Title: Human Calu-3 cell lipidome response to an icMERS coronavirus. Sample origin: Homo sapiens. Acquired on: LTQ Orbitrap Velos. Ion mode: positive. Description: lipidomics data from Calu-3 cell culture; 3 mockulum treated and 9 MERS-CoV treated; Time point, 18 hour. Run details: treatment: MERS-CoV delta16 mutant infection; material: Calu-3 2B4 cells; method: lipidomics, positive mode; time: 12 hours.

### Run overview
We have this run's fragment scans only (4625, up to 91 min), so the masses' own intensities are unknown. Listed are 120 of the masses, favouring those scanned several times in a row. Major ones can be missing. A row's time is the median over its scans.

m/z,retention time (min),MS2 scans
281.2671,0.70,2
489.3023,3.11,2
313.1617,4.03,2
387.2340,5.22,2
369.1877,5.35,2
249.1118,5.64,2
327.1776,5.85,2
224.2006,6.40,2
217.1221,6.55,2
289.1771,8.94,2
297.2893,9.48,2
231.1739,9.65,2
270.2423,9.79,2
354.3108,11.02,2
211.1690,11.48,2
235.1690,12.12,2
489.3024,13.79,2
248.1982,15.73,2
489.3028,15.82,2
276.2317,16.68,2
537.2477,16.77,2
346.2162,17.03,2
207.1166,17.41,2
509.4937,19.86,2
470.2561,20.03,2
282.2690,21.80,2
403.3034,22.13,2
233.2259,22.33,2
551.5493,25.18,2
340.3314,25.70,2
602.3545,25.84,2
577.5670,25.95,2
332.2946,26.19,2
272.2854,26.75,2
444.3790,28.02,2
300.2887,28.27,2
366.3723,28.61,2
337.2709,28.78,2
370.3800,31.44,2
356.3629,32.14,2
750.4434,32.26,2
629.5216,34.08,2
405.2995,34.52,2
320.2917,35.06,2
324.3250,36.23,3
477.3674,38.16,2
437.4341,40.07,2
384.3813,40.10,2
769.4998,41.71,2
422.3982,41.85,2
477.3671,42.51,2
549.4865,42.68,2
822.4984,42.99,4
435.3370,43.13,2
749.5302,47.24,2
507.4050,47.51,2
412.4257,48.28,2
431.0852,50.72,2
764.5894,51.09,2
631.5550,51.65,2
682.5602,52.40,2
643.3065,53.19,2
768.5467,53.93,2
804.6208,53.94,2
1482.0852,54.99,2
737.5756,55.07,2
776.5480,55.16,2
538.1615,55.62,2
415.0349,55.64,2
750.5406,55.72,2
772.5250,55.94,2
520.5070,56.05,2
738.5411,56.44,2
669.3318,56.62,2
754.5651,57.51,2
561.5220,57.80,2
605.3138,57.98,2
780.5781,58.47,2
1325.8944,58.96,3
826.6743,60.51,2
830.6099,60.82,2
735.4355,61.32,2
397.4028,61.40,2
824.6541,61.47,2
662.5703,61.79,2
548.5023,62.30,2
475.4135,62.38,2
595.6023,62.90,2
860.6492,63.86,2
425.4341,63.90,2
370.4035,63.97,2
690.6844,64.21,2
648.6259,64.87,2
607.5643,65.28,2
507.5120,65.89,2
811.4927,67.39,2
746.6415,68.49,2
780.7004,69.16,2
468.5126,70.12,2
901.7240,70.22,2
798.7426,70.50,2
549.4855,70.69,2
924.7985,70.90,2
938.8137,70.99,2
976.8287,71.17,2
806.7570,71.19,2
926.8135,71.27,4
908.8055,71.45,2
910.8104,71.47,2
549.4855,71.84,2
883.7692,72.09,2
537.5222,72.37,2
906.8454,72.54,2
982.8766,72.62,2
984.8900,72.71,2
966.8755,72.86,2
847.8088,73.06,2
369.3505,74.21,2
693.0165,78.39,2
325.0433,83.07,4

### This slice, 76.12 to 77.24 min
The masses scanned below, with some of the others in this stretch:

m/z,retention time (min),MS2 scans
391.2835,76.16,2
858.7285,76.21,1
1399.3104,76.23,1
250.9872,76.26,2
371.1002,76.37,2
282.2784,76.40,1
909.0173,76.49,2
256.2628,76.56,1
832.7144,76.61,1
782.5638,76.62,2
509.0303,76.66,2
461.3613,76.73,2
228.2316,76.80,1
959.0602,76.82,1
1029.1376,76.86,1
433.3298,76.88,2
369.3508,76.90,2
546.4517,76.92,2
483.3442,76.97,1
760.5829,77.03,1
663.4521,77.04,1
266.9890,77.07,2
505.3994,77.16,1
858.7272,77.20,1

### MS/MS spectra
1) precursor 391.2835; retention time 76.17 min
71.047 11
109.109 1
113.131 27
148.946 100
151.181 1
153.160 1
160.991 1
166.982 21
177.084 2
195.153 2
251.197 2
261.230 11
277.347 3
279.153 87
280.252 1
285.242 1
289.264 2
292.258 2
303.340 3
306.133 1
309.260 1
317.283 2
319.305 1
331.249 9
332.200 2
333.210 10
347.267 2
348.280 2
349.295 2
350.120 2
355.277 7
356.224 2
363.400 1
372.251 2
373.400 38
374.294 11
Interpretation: Ion formula probably C24H39O4+. Much of the strong signal is not assigned to this ion.

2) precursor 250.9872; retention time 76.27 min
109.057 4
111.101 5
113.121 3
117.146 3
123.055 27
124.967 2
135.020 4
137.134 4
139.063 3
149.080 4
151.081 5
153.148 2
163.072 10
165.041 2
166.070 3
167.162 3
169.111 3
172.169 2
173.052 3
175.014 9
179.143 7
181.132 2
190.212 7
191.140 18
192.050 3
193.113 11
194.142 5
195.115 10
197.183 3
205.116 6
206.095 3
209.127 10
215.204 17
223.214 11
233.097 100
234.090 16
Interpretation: Likely inorganic or metal-containing ion. This scan alone may not settle the call. (p = 0.78)

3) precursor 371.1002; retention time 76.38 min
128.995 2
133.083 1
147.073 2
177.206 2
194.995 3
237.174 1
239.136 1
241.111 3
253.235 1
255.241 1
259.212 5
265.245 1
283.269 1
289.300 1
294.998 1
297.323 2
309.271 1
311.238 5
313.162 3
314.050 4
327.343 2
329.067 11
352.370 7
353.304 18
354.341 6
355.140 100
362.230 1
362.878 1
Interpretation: Likely siloxane background ion. This scan alone may not settle the call. (p = 0.93)

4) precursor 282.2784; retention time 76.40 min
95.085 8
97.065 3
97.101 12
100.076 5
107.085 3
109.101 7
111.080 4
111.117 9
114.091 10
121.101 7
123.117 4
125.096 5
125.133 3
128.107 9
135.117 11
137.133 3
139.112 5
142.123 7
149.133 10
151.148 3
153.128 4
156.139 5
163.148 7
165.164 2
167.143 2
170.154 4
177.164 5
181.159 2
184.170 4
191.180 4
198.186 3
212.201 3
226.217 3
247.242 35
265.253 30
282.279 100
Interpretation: Precursor loses NH3 to 265.253, H2O + NH3 to 247.242. Tentatively the lipid FA 18:1 amide (C18H35NO, [M+H]+). (p = 0.61)

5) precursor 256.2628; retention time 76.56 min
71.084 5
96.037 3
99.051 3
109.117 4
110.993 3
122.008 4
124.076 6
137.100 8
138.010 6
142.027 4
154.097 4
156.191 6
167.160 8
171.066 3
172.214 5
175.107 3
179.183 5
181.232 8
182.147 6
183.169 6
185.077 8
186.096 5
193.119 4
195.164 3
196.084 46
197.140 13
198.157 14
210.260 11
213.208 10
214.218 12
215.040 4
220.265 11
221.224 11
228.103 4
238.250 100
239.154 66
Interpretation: Precursor loses C3H6 to 214.218. Ion formula probably C16H34NO+.

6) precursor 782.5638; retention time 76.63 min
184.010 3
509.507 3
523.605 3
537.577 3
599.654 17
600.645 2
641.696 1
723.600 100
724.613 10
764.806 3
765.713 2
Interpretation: Ion formula C42H82NNaO8P+; adduct and structure open. This scan alone may not settle the call.

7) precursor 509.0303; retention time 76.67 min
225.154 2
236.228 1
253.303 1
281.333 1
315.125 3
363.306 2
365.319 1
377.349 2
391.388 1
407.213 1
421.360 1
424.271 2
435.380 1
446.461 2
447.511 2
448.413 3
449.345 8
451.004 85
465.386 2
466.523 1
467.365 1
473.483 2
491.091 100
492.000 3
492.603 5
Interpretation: Likely inorganic or metal-containing ion. This scan alone may not settle the call. (p = 0.78)

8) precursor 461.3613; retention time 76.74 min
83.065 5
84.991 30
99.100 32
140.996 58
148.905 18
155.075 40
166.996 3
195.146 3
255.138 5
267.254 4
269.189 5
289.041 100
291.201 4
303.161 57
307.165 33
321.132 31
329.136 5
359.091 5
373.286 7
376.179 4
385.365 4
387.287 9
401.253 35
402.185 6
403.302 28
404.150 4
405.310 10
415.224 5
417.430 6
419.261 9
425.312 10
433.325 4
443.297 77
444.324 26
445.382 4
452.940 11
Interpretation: Ion formula probably C29H49O4+. This scan alone may not settle the call. Much of the strong signal is not assigned to this ion.

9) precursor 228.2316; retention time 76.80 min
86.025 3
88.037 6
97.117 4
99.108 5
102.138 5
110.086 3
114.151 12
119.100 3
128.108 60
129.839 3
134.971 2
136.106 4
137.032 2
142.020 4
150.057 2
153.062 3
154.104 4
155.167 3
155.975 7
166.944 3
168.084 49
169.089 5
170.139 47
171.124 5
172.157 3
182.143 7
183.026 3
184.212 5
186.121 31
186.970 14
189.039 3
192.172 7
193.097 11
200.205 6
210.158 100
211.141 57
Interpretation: Ion formula probably C14H30NO+. Much of the strong signal is not assigned to this ion.

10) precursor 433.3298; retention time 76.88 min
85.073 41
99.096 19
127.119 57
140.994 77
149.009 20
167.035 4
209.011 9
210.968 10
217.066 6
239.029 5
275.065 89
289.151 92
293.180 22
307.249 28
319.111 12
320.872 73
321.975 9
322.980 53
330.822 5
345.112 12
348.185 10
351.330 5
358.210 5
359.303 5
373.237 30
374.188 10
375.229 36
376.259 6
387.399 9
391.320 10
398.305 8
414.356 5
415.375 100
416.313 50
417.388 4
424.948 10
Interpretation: Assigned ions: 391.320 C25H43O3+, 167.035 C8H7O4+. Ion formula probably C27H45O4+. Much of the strong signal is not assigned to this ion.

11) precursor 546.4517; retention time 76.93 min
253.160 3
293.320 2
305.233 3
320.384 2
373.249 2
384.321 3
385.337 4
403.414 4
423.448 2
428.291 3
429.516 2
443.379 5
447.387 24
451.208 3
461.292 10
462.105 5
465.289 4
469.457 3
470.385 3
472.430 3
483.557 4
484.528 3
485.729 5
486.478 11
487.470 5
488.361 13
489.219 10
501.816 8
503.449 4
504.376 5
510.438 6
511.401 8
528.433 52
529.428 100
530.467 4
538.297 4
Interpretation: Precursor loses NH3 to 529.428. Ion formula probably C34H60NO4+. This scan alone may not settle the call.

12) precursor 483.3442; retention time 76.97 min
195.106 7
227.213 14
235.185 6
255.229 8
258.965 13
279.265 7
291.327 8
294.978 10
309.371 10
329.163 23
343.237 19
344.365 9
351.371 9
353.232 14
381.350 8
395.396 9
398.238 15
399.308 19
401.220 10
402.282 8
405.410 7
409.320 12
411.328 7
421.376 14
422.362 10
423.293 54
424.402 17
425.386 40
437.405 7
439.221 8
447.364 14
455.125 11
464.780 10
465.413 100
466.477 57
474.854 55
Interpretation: Ion formula probably C29H48NaO4+. This ion alone may not settle the call.

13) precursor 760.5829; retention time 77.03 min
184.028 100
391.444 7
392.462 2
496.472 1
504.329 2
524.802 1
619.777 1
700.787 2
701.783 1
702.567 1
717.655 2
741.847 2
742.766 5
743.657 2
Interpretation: Ion formula probably C42H83NO8P+. (p = 0.89) Class: Glycerophospholipids.

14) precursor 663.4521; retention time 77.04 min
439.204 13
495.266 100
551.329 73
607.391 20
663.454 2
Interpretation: Precursor loses C4H8 to 607.391. Tentatively Tris(2,4-di-tert-butylphenyl)phosphate, CC(C)(C)c1ccc(OP(=O)(Oc2ccc(C(C)(C)C)cc2C(C)(C)C)Oc2ccc(C(C)(C)C)cc2C(C)(C)C)c(C(C)(C)C)c1 (C42H63O4P, [M+H]+). (p = 0.54). Class: Organic phosphoric acids and derivatives.
Ranked candidates for C42H63O4P [M+H]+: Tris(2,4-di-tert-butylphenyl)phosphate, CC(C)(C)c1ccc(OP(=O)(Oc2ccc(C(C)(C)C)cc2C(C)(C)C)Oc2ccc(C(C)(C)C)cc2C(C)(C)C)c(C(C)(C)C)c1: 54% | tris(3,5-ditert-butylphenyl) phosphate, CC(C)(C)c1cc(OP(=O)(Oc2cc(C(C)(C)C)cc(C(C)(C)C)c2)Oc2cc(C(C)(C)C)cc(C(C)(C)C)c2)cc(C(C)(C)C)c1: 4% | something else: 42%

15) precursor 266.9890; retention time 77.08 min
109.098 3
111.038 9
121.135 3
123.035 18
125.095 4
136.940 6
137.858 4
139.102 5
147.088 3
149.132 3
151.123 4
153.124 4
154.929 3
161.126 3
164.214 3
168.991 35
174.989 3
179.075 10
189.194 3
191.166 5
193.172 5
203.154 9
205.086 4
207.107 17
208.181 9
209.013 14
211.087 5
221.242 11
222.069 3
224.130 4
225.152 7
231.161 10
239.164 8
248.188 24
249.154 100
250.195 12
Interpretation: Likely inorganic or metal-containing ion. This scan alone may not settle the call. (p = 0.78)

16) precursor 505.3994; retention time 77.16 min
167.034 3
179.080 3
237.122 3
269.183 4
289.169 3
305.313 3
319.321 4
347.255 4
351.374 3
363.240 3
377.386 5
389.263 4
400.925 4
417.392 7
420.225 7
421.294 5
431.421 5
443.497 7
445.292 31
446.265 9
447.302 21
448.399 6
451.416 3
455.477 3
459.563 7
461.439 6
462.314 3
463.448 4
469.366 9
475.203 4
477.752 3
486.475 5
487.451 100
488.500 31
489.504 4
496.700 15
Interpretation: Ion formula probably C30H53N2O4+. This scan alone may not settle the call. Much of the strong signal is not assigned to this ion.

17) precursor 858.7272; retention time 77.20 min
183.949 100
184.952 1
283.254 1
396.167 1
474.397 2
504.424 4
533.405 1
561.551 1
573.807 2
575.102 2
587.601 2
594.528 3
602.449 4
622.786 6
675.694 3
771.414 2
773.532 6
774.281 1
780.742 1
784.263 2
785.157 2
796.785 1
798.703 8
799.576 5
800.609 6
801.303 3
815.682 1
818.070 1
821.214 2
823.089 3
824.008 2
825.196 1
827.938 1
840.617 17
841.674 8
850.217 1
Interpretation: Ion formula probably C50H101NO7P+. This ion alone may not settle the call. Much of the strong signal is not assigned to this ion.

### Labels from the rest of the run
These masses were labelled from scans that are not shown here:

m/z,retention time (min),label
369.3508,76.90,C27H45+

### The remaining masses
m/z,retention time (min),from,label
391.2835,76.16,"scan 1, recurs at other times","tentatively C24H39O4+ (the spectrum may be mixed) (perhaps background, or a peak's tail)"
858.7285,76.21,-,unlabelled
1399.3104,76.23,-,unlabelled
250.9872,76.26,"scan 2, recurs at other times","probably an inorganic or metal-containing ion (perhaps background, or a peak's tail)"
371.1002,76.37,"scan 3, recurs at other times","probably a siloxane background ion (perhaps background, or a peak's tail)"
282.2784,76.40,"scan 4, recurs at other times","tentatively FA 18:1 amide, C18H35NO [M+H]+, usually a lab contaminant (perhaps background, or a peak's tail)"
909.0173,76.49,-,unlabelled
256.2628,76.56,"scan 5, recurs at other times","tentatively C16H34NO+ (perhaps background, or a peak's tail)"
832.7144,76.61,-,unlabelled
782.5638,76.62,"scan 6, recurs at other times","probably C42H82NNaO8P+ (perhaps background, or a peak's tail)"
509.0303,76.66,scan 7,probably an inorganic or metal-containing ion
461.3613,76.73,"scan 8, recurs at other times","tentatively C29H49O4+ (the spectrum may be mixed) (perhaps background, or a peak's tail)"
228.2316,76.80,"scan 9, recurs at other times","tentatively C14H30NO+ (the spectrum may be mixed) (perhaps background, or a peak's tail)"
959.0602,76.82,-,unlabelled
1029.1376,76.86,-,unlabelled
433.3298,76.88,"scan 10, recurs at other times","tentatively C27H45O4+ (the spectrum may be mixed) (perhaps background, or a peak's tail)"
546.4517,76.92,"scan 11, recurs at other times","tentatively C34H60NO4+ (perhaps background, or a peak's tail)"
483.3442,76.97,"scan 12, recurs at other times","tentatively C29H48NaO4+ (perhaps background, or a peak's tail)"
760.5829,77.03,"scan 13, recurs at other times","tentatively C42H83NO8P+ (perhaps background, or a peak's tail)"
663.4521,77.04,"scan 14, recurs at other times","tentatively Tris(2,4-di-tert-butylphenyl)phosphate, C42H63O4P [M+H]+, usually a lab contaminant (perhaps background, or a peak's tail)"
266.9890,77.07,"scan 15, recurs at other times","probably an inorganic or metal-containing ion (perhaps background, or a peak's tail)"
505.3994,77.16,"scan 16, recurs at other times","tentatively C30H53N2O4+ (the spectrum may be mixed) (perhaps background, or a peak's tail)"
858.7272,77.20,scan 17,tentatively C50H101NO7P+ (the spectrum may be mixed)